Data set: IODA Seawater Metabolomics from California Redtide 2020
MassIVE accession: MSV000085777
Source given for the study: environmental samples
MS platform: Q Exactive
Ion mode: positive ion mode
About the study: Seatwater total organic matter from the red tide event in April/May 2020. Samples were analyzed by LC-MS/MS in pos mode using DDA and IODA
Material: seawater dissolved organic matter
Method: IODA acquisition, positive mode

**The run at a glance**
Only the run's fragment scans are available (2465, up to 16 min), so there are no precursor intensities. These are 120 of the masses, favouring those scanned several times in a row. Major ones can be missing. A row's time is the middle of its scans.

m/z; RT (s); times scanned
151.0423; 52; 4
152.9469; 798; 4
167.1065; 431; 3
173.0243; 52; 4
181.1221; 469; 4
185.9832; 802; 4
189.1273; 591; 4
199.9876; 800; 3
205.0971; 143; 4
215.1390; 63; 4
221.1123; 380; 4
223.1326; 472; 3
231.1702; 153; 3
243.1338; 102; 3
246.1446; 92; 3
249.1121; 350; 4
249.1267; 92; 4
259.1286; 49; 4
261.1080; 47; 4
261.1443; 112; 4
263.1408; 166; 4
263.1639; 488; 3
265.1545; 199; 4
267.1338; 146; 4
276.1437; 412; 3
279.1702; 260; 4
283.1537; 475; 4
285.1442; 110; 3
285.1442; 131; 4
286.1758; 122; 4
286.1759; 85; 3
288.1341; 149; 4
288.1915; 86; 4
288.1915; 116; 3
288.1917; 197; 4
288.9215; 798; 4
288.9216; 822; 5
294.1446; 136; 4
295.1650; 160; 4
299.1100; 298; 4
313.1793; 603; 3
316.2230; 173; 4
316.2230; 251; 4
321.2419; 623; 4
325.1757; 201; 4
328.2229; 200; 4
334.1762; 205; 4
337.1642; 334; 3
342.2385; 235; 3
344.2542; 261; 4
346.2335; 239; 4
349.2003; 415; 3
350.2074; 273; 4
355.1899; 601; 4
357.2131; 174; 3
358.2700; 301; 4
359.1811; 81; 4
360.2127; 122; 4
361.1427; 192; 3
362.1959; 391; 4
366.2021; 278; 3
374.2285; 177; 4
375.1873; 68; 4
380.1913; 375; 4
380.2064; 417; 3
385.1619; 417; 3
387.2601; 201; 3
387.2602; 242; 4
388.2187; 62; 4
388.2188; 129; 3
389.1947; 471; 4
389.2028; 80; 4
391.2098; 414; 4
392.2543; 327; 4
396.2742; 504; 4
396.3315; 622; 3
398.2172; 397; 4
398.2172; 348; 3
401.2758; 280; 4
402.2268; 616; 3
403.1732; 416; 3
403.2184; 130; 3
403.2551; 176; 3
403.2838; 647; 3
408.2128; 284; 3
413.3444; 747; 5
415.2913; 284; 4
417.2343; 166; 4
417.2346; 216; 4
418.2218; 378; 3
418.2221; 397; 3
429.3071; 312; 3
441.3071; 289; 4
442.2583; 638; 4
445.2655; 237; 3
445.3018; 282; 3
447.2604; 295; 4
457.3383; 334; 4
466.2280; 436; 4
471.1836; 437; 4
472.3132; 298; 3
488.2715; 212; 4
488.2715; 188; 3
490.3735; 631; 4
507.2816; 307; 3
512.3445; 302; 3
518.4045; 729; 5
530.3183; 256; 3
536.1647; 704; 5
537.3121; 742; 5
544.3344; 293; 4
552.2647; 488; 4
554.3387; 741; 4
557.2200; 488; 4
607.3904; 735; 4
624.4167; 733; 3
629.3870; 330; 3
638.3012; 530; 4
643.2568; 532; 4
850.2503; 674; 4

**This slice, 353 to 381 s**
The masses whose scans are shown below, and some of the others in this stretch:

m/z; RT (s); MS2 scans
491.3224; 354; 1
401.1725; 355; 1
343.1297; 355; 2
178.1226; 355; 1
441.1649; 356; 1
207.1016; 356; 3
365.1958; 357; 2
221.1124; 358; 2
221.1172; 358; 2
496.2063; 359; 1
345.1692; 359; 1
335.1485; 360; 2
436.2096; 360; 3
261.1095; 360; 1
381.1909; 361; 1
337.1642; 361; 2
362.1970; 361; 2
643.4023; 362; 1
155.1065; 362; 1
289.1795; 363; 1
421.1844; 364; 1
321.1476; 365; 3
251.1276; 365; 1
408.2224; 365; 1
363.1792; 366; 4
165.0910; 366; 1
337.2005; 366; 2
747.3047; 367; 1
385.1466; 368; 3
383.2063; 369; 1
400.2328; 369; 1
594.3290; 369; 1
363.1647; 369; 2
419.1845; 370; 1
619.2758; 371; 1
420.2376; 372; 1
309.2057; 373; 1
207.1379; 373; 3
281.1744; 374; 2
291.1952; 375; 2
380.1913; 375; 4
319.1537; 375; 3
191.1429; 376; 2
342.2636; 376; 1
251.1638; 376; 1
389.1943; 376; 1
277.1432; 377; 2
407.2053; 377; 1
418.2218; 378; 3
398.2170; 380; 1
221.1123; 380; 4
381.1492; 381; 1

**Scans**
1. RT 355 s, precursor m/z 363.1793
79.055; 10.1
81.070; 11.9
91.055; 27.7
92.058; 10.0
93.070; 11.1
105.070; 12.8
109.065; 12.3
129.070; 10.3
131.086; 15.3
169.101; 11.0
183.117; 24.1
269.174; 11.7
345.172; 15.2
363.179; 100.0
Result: Level 4: C20H27O6+.
Annotated peaks:
- 79.055: C6H7+
- 81.070: C6H9+
- 91.055: C7H7+
- 93.070: C7H9+
- 105.070: C8H9+
- 109.065: C7H9O+
- 129.070: C10H9+
- 169.101: C13H13+ (loss of C7H14O6)
- 183.117: C14H15+ (loss of C6H12O6)
- 363.179: precursor

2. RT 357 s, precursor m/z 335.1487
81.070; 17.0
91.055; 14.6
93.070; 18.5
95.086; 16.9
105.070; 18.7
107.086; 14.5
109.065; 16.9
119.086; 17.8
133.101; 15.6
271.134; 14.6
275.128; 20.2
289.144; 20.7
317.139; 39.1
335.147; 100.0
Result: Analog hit: parthenolide | C=C1C(=O)OC2C1CCC(C)=CCCC1(C)OC21 | [M+H]+ | delta +86.0004 | +C3H2O3. Likely C18H22O6, observed as [M+H]+. Treat the relationship as a lead only.
Annotated peaks:
- 81.070: C6H9+
- 91.055: C7H7+
- 93.070: C7H9+
- 95.086: C7H11+
- 105.070: C8H9+
- 107.086: C8H11+
- 109.065: C7H9O+
- 119.086: C9H11+
- 271.134: C17H19O3+ (loss of CH2O2 + H2O)
- 275.128: C16H19O4+ (loss of C2H4O2)
- 289.144: C17H21O4+ (loss of CH2O2)
- 317.139: C18H21O5+ (loss of H2O)
- 335.147: precursor

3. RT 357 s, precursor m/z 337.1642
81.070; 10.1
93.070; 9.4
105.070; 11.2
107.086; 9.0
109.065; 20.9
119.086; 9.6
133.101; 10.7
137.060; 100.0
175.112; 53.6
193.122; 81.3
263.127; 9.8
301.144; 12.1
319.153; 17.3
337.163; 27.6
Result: Likely formula C18H24O6 ([M+H]+, ion C18H25O6+). Confidence 0.76.
Annotated peaks:
- 81.070: C6H9+
- 93.070: C7H9+
- 105.070: C8H9+
- 107.086: C8H11+
- 109.065: C7H9O+
- 119.086: C9H11+
- 137.060: C8H9O2+
- 175.112: C12H15O+ (loss of C6H10O5)
- 193.122: C12H17O2+ (loss of C6H8O4)
- 263.127: C15H19O4+ (loss of C3H6O2)
- 301.144: C18H21O4+ (loss of 2 H2O)
- 319.153: C18H23O5+ (loss of H2O)
- 337.163: precursor

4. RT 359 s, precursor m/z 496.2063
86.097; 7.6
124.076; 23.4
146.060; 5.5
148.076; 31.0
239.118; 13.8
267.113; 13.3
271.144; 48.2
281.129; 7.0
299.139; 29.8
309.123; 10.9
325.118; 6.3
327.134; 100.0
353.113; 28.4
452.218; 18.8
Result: Likely formula C26H29N3O7 ([M+H]+, ion C26H30N3O7+). Confidence 0.91.
Annotated peaks:
- 86.097: C5H12N+
- 124.076: C7H10NO+
- 146.060: C9H8NO+
- 148.076: C9H10NO+
- 239.118: C15H15N2O+
- 267.113: C16H15N2O2+
- 271.144: C16H19N2O2+
- 281.129: C17H17N2O2+
- 299.139: C17H19N2O3+ (loss of C9H11NO4)
- 309.123: C18H17N2O3+ (loss of C8H13NO4)
- 325.118: C18H17N2O4+ (loss of C8H13NO3)
- 327.134: C18H19N2O4+ (loss of C8H11NO3)
- 353.113: C19H17N2O5+ (loss of C7H13NO2)
- 452.218: C25H30N3O5+ (loss of CO2)

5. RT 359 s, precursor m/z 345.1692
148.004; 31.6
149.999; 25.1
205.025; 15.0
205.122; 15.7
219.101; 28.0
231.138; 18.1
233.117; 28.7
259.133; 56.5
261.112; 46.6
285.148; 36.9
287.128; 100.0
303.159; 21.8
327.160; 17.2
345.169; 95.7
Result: The ion is best explained as C20H25O5+.
Annotated peaks:
- 205.122: C13H17O2+ (loss of C7H8O3)
- 219.101: C13H15O3+ (loss of C7H10O2)
- 231.138: C15H19O2+ (loss of C5H6O3)
- 233.117: C14H17O3+ (loss of C6H8O2)
- 259.133: C16H19O3+ (loss of C4H6O2)
- 261.112: C15H17O4+ (loss of C5H8O)
- 285.148: C18H21O3+ (loss of C2H4O2)
- 287.128: C17H19O4+ (loss of C3H6O)
- 303.159: C18H23O4+ (loss of C2H2O)
- 327.160: C20H23O4+ (loss of H2O)
- 345.169: precursor

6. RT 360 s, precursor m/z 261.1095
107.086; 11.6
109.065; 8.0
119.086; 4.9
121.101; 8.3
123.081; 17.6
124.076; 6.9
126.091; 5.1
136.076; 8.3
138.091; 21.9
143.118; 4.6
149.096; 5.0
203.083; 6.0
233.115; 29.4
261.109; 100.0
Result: Precursor loses CO to 233.115. Tentative formulas, best first: C11H13N6O2+ 0.84. Assuming C11H13N6O2+: fragments: 233.115 C10H13N6O+, 138.091 C8H12NO+, 136.076 C8H10NO+, 124.076 C7H10NO+, 109.065 C7H9O+. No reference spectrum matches.

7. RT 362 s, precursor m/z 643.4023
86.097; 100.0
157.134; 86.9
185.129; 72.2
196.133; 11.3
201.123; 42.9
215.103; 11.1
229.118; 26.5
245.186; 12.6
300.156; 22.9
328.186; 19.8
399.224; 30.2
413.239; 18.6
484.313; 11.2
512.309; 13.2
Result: Likely formula C30H54N6O9 ([M+H]+, ion C30H55N6O9+). Confidence 0.99.
Annotated peaks:
- 86.097: C5H12N+
- 157.134: C8H17N2O+
- 185.129: C9H17N2O2+
- 196.133: C11H18NO2+
- 201.123: C9H17N2O3+
- 215.103: C9H15N2O4+
- 229.118: C10H17N2O4+
- 245.186: C12H25N2O3+
- 300.156: C13H22N3O5+
- 328.186: C15H26N3O5+
- 399.224: C18H31N4O6+
- 413.239: C19H33N4O6+
- 484.313: C23H42N5O6+ (loss of C7H13NO3)
- 512.309: C24H42N5O7+ (loss of C6H13NO2)

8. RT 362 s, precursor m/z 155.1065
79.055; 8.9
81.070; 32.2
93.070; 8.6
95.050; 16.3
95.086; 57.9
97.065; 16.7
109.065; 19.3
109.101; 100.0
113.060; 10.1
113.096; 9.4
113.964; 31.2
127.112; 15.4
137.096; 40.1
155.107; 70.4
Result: Ion formula C9H15O2+; adduct and structure open. Confidence 1.00.
Annotated peaks:
- 79.055: C6H7+ (loss of C3H8O2)
- 81.070: C6H9+ (loss of C3H6O2)
- 93.070: C7H9+ (loss of C2H6O2)
- 95.050: C6H7O+ (loss of C3H8O)
- 95.086: C7H11+ (loss of C2H4O2)
- 97.065: C6H9O+ (loss of C3H6O)
- 109.065: C7H9O+ (loss of C2H6O)
- 109.101: C8H13+ (loss of CH2O2)
- 113.060: C6H9O2+ (loss of C3H6)
- 113.096: C7H13O+ (loss of C2H2O)
- 127.112: C8H15O+ (loss of CO)
- 137.096: C9H13O+ (loss of H2O)
- 155.107: precursor

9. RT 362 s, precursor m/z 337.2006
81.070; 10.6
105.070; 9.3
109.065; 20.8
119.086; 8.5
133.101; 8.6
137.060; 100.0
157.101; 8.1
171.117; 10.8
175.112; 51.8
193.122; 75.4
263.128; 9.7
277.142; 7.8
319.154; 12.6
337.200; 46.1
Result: Tentative composition C19H29O5+. Confidence 0.80.
Annotated peaks:
- 81.070: C6H9+
- 105.070: C8H9+
- 109.065: C7H9O+
- 119.086: C9H11+
- 137.060: C8H9O2+
- 157.101: C12H13+ (loss of C7H16O5)
- 171.117: C13H15+ (loss of C6H14O5)
- 175.112: C12H15O+ (loss of C7H14O4)
- 193.122: C12H17O2+ (loss of C7H12O3)
- 263.128: C15H19O4+ (loss of C4H10O)
- 337.200: precursor

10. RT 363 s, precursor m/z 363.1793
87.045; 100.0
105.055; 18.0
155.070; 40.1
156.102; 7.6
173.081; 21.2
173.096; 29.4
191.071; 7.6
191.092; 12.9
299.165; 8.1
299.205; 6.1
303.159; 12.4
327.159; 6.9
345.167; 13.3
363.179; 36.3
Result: Ion formula C20H27O6+; adduct and structure open. Confidence 1.00.
Annotated peaks:
- 87.045: C4H7O2+
- 105.055: C4H9O3+
- 155.070: C8H11O3+
- 173.081: C8H13O4+ (loss of C12H14O2)
- 173.096: C12H13O+ (loss of C8H14O5)
- 191.071: C11H11O3+ (loss of C9H16O3)
- 191.092: C8H15O5+ (loss of C12H12O)
- 299.165: C19H23O3+ (loss of CH2O2 + H2O)
- 303.159: C18H23O4+ (loss of C2H4O2)
- 327.159: C20H23O4+ (loss of 2 H2O)
- 363.179: precursor

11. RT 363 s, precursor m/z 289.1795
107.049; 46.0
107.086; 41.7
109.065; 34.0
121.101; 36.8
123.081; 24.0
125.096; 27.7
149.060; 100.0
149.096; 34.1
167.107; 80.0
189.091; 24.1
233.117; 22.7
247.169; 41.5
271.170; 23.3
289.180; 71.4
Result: Ion formula C18H25O3+; adduct and structure open. Confidence 1.00.
Annotated peaks:
- 107.049: C7H7O+ (loss of C11H18O2)
- 107.086: C8H11+ (loss of C10H14O3)
- 109.065: C7H9O+ (loss of C11H16O2)
- 123.081: C8H11O+ (loss of C10H14O2)
- 125.096: C8H13O+ (loss of C10H12O2)
- 149.060: C9H9O2+ (loss of C9H16O)
- 149.096: C10H13O+ (loss of C8H12O2)
- 167.107: C10H15O2+ (loss of C8H10O)
- 189.091: C12H13O2+ (loss of C6H12O)
- 233.117: C14H17O3+ (loss of C4H8)
- 247.169: C16H23O2+ (loss of C2H2O)
- 271.170: C18H23O2+ (loss of H2O)
- 289.180: precursor

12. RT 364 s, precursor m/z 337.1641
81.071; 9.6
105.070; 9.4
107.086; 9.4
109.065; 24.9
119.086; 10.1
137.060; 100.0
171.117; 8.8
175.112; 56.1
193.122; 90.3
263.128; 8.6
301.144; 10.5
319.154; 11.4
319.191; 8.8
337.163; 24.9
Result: Likely formula C18H24O6 ([M+H]+, ion C18H25O6+). Confidence 0.77.
Annotated peaks:
- 81.071: C6H9+
- 105.070: C8H9+
- 107.086: C8H11+
- 109.065: C7H9O+
- 119.086: C9H11+
- 137.060: C8H9O2+
- 171.117: C13H15+ (loss of C5H10O6)
- 175.112: C12H15O+ (loss of C6H10O5)
- 193.122: C12H17O2+ (loss of C6H8O4)
- 263.128: C15H19O4+ (loss of C3H6O2)
- 301.144: C18H21O4+ (loss of 2 H2O)
- 319.154: C18H23O5+ (loss of H2O)
- 337.163: precursor

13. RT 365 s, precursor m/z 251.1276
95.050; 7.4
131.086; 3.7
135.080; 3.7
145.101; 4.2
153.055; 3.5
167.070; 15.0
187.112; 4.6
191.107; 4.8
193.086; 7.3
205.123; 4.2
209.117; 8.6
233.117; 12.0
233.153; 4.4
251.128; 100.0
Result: Likely formula C14H18O4 ([M+H]+, ion C14H19O4+). Confidence 0.78.
Annotated peaks:
- 95.050: C6H7O+ (loss of C8H12O3)
- 135.080: C9H11O+ (loss of C5H8O3)
- 153.055: C8H9O3+ (loss of C6H10O)
- 167.070: C9H11O3+ (loss of C5H8O)
- 187.112: C13H15O+ (loss of CH2O2 + H2O)
- 191.107: C12H15O2+ (loss of C2H4O2)
- 193.086: C11H13O3+ (loss of C3H6O)
- 205.123: C13H17O2+ (loss of CH2O2)
- 209.117: C12H17O3+ (loss of C2H2O)
- 233.117: C14H17O3+ (loss of H2O)
- 251.128: precursor

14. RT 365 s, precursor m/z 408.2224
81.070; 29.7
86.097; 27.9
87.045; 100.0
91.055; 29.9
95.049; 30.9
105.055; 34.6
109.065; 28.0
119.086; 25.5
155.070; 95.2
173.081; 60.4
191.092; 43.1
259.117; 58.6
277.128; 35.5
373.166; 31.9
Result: Tentative formulas, best first: C18H34NO9+ 0.86. Assuming C18H34NO9+: assigned ions: 277.128 C12H21O7+, 259.117 C12H19O6+, 191.092 C8H15O5+, 173.081 C8H13O4+, 155.070 C8H11O3+, 119.086 C9H11+, 109.065 C7H9O+, 105.055 C4H9O3+, 95.049 C6H7O+, 91.055 C7H7+, 87.045 C4H7O2+, 81.070 C6H9+. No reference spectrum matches.

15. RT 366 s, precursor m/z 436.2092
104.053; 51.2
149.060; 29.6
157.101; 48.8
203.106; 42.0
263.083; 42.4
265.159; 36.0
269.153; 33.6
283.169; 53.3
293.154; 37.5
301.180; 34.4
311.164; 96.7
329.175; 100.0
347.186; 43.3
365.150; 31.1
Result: Probably not a sample metabolite as such: calcium adduct ion, CaC17H36N2O8+. Confidence 0.63.

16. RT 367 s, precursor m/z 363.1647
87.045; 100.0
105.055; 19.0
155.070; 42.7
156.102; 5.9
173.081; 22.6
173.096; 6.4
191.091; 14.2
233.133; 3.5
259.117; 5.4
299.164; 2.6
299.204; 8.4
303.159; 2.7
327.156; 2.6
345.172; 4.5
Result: Likely CC(O)CC(=O)OC(C)CC(=O)OC(C)CC(=O)OC(C)CC(=O)O (C16H26O9, [M+H]+). Confidence 0.71.
Annotated peaks:
- 87.045: C4H7O2+
- 105.055: C4H9O3+
- 155.070: C8H11O3+
- 173.081: C8H13O4+ (loss of C8H14O5)
- 173.096: C12H13O+
- 191.091: C8H15O5+ (loss of C8H12O4)
- 259.117: C12H19O6+ (loss of C4H8O3)
Candidates for C16H26O9 [M+H]+, with the chance of each:
- 71% CC(O)CC(=O)OC(C)CC(=O)OC(C)CC(=O)OC(C)CC(=O)O
- 29% not listed

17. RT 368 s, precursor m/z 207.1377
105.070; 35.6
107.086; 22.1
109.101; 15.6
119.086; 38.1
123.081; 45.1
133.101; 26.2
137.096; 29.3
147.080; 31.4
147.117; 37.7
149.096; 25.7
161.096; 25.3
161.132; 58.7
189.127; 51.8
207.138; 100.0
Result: Ion formula C13H19O2+; adduct and structure open. Confidence 1.00.
Annotated peaks:
- 105.070: C8H9+ (loss of C5H10O2)
- 107.086: C8H11+ (loss of C5H8O2)
- 109.101: C8H13+ (loss of C5H6O2)
- 119.086: C9H11+ (loss of C4H8O2)
- 123.081: C8H11O+ (loss of C5H8O)
- 137.096: C9H13O+ (loss of C4H6O)
- 147.080: C10H11O+ (loss of C3H8O)
- 147.117: C11H15+ (loss of C2H4O2)
- 149.096: C10H13O+ (loss of C3H6O)
- 161.096: C11H13O+ (loss of C2H6O)
- 161.132: C12H17+ (loss of CH2O2)
- 189.127: C13H17O+ (loss of H2O)
- 207.138: precursor

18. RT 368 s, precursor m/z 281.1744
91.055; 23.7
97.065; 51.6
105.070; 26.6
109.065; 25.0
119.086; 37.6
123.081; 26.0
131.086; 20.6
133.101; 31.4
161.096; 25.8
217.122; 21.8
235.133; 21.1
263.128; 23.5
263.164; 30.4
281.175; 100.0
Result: Ion formula C16H25O4+; adduct and structure open. Confidence 1.00.
Annotated peaks:
- 91.055: C7H7+ (loss of C9H18O4)
- 97.065: C6H9O+ (loss of C10H16O3)
- 105.070: C8H9+ (loss of C8H16O4)
- 109.065: C7H9O+ (loss of C9H16O3)
- 119.086: C9H11+ (loss of C7H14O4)
- 123.081: C8H11O+ (loss of C8H14O3)
- 161.096: C11H13O+ (loss of C5H12O3)
- 217.122: C14H17O2+
- 235.133: C14H19O3+ (loss of C2H6O)
- 263.164: C16H23O3+ (loss of H2O)
- 281.175: precursor

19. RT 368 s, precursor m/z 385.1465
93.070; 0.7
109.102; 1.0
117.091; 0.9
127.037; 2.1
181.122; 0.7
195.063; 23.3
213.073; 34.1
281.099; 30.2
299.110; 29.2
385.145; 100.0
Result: Elutes with scan 16, and the two masses fit one molecule, C16H26O9, as [M+H]+ there and [M+Na]+ here. Likely CC(O)CC(=O)OC(C)CC(=O)OC(C)CC(=O)OC(C)CC(=O)O (C16H26O9, [M+Na]+). Confidence 0.78.
Annotated peaks:
- 127.037: C4H8NaO3+
- 195.063: C8H12NaO4+ (loss of C8H14O5)
- 213.073: C8H14NaO5+ (loss of C8H12O4)
- 281.099: C12H18NaO6+ (loss of C4H8O3)
- 299.110: C12H20NaO7+ (loss of C4H6O2)
- 385.145: precursor
Candidates for C16H26O9 [M+Na]+, with the chance of each:
- 78% CC(O)CC(=O)OC(C)CC(=O)OC(C)CC(=O)OC(C)CC(=O)O
- 22% not listed

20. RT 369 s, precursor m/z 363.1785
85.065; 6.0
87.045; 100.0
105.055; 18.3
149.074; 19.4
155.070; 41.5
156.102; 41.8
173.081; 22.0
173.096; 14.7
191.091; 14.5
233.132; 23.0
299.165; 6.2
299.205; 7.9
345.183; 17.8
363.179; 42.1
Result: Likely formula C20H26O6 ([M+H]+, ion C20H27O6+). Confidence 0.73.
Annotated peaks:
- 85.065: C5H9O+
- 87.045: C4H7O2+
- 105.055: C4H9O3+
- 155.070: C8H11O3+
- 173.081: C8H13O4+ (loss of C12H14O2)
- 173.096: C12H13O+ (loss of C8H14O5)
- 191.091: C8H15O5+ (loss of C12H12O)
- 233.132: C18H17+
- 299.165: C19H23O3+ (loss of CH2O2 + H2O)
- 363.179: precursor

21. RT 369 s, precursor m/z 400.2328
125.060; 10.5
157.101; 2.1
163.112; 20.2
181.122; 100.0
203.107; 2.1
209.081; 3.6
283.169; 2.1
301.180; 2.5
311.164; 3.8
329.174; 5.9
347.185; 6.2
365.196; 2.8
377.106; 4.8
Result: Tentative composition C20H34NO7+. This scan alone may not settle the call. Confidence 0.53.
Annotated peaks:
- 125.060: C7H9O2+
- 163.112: C11H15O+
- 181.122: C11H17O2+
- 329.174: C20H25O4+
- 347.185: C20H27O5+ (loss of 2 H2O + NH3)

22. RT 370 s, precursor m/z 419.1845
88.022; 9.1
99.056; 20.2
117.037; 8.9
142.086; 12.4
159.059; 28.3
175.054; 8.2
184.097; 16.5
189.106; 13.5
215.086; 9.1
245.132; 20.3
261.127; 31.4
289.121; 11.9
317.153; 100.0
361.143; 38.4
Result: Tentative formulas, best first: C18H31N2O7S+ 0.60. Assuming C18H31N2O7S+: assigned product ions: 361.143 C15H25N2O6S+, 317.153 C14H25N2O4S+, 289.121 C12H21N2O4S+, 261.127 C11H21N2O3S+, 245.132 C11H21N2O2S+, 189.106 C8H17N2OS+, 184.097 C9H14NO3+, 159.059 C6H11N2OS+, 142.086 C7H12NO2+, 117.037 C5H9OS+, 99.056 C4H7N2O+, 88.022 C3H6NS+. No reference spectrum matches.

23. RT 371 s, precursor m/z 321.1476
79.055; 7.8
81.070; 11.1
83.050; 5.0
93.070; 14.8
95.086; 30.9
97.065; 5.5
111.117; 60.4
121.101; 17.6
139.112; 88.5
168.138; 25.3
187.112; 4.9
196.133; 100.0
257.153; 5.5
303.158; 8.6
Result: Tentative composition C13H25N2O5S+. Confidence 0.56.
Annotated peaks:
- 79.055: C6H7+
- 81.070: C6H9+
- 83.050: C5H7O+
- 93.070: C7H9+
- 95.086: C7H11+
- 97.065: C6H9O+
- 111.117: C8H15+
- 139.112: C9H15O+ (loss of C4H10N2O4S)
- 168.138: C10H18NO+ (loss of C3H7NO4S)
- 196.133: C11H18NO2+ (loss of C2H7NO3S)
Candidates for C13H24N2O5S [M+H]+, with the chance of each:
- 14% CCCCCCC=CC(=O)NCC(=O)NCCS(=O)(=O)O (in silico)
- 86% not listed

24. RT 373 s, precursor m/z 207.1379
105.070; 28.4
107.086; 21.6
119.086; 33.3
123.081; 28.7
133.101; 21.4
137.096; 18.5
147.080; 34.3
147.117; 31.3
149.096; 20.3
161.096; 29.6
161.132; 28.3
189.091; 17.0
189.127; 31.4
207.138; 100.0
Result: Ion formula C13H19O2+; adduct and structure open. Confidence 1.00.
Annotated peaks:
- 105.070: C8H9+ (loss of C5H10O2)
- 107.086: C8H11+ (loss of C5H8O2)
- 119.086: C9H11+ (loss of C4H8O2)
- 123.081: C8H11O+ (loss of C5H8O)
- 137.096: C9H13O+ (loss of C4H6O)
- 147.080: C10H11O+ (loss of C3H8O)
- 147.117: C11H15+ (loss of C2H4O2)
- 149.096: C10H13O+ (loss of C3H6O)
- 161.096: C11H13O+ (loss of C2H6O)
- 161.132: C12H17+ (loss of CH2O2)
- 189.127: C13H17O+ (loss of H2O)
- 207.138: precursor

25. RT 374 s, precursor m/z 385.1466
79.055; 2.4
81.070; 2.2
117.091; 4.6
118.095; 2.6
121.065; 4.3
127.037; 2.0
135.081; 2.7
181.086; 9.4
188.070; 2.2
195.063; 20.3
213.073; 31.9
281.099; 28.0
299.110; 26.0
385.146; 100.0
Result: Comes out with scan 16, and together they fit one molecule, C16H26O9, as [M+H]+ there and [M+Na]+ here. The ion is then C16H26NaO9+.
Annotated peaks:
- 79.055: C6H7+
- 81.070: C6H9+
- 117.091: C6H13O2+
- 121.065: C8H9O+
- 127.037: C4H8NaO3+
- 135.081: C9H11O+
- 181.086: C10H13O3+
- 195.063: C8H12NaO4+ (loss of C8H14O5)
- 213.073: C8H14NaO5+ (loss of C8H12O4)
- 281.099: C12H18NaO6+ (loss of C4H8O3)
- 299.110: C12H20NaO7+ (loss of C4H6O2)
- 385.146: precursor
Candidates for C16H26O9 [M+Na]+, with the chance of each:
- 46% CC(O)CC(=O)OC(C)CC(=O)OC(C)CC(=O)OC(C)CC(=O)O
- 4% CCC(O)C(=O)OC(CC)C(=O)OC(CC)C(=O)OC(CC)C(=O)O
- 50% not listed

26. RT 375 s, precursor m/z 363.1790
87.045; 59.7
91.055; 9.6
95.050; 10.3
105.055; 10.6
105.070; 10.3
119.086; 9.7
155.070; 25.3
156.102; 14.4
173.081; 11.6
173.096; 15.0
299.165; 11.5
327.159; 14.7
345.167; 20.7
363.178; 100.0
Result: Ion formula C20H27O6+; adduct and structure open. Confidence 1.00.
Annotated peaks:
- 87.045: C4H7O2+
- 91.055: C7H7+
- 95.050: C6H7O+
- 105.055: C4H9O3+
- 105.070: C8H9+
- 119.086: C9H11+
- 155.070: C8H11O3+
- 173.081: C8H13O4+ (loss of C12H14O2)
- 173.096: C12H13O+ (loss of C8H14O5)
- 299.165: C19H23O3+ (loss of CH2O2 + H2O)
- 327.159: C20H23O4+ (loss of 2 H2O)
- 363.178: precursor

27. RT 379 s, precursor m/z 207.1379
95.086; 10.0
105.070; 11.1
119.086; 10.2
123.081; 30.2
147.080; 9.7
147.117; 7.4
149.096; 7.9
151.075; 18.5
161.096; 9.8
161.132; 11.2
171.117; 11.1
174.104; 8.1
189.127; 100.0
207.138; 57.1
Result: Ion formula C13H19O2+; adduct and structure open. Confidence 1.00.
Annotated peaks:
- 95.086: C7H11+ (loss of C6H8O2)
- 105.070: C8H9+ (loss of C5H10O2)
- 119.086: C9H11+ (loss of C4H8O2)
- 123.081: C8H11O+ (loss of C5H8O)
- 147.080: C10H11O+ (loss of C3H8O)
- 147.117: C11H15+ (loss of C2H4O2)
- 149.096: C10H13O+ (loss of C3H6O)
- 151.075: C9H11O2+ (loss of C4H8)
- 161.096: C11H13O+ (loss of C2H6O)
- 161.132: C12H17+ (loss of CH2O2)
- 171.117: C13H15+ (loss of 2 H2O)
- 189.127: C13H17O+ (loss of H2O)
- 207.138: precursor

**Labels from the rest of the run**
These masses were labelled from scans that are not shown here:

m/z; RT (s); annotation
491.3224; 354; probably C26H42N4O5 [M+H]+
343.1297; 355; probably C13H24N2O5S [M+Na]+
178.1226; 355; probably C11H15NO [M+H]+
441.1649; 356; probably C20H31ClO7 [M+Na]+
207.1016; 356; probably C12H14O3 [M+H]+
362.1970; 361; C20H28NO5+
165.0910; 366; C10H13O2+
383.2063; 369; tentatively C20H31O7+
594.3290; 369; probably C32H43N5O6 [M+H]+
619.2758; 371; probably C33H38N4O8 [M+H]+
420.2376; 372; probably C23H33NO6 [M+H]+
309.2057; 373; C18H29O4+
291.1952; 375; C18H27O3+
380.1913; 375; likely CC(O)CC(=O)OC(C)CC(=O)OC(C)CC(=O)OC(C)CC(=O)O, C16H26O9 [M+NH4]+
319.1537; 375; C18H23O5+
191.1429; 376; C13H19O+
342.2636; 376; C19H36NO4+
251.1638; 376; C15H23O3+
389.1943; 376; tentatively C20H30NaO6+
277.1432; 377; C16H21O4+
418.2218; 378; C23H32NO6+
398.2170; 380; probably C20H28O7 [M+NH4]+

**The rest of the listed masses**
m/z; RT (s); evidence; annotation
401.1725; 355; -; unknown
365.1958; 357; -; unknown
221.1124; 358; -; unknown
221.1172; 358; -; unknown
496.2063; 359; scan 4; probably C26H29N3O7 [M+H]+
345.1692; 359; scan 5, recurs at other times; C20H25O5+ (perhaps background, or a peak's tail)
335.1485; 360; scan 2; probably C18H22O6 [M+H]+
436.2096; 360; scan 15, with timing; probably [M+NH4]+ of the molecule that gives 441.1649 (C20H31ClO7)
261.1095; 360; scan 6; unknown
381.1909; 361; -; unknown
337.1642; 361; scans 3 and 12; probably C18H24O6 [M+H]+
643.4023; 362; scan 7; probably C30H54N6O9 [M+H]+
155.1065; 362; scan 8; C9H15O2+
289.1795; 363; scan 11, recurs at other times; C18H25O3+ (perhaps background, or a peak's tail)
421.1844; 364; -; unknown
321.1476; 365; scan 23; tentatively C13H25N2O5S+
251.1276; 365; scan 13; probably C14H18O4 [M+H]+
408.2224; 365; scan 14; unknown
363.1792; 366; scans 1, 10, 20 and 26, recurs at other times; probably C20H26O6 [M+H]+ (perhaps background, or a peak's tail)
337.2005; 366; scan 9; tentatively C19H29O5+
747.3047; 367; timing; probably [2M+Na]+ of the molecule that gives 363.1647 (C16H26O9)
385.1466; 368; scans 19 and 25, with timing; probably [M+Na]+ of the molecule that gives 363.1647 (C16H26O9)
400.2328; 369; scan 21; tentatively C20H34NO7+
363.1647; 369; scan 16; likely CC(O)CC(=O)OC(C)CC(=O)OC(C)CC(=O)OC(C)CC(=O)O, C16H26O9 [M+H]+
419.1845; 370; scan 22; unknown
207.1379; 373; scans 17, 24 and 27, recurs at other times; C13H19O2+ (perhaps background, or a peak's tail)
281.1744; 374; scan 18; C16H25O4+
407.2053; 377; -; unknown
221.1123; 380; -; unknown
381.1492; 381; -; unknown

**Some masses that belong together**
- At 356 s, 2 masses probably come from one molecule, C20H31ClO7: 441.1649 [M+Na]+ and 436.2096 [M+NH4]+.
- At 369 s, 3 masses probably come from one molecule, likely CC(O)CC(=O)OC(C)CC(=O)OC(C)CC(=O)OC(C)CC(=O)O (C16H26O9): 363.1647 [M+H]+, 385.1466 [M+Na]+ and 747.3047 [2M+Na]+.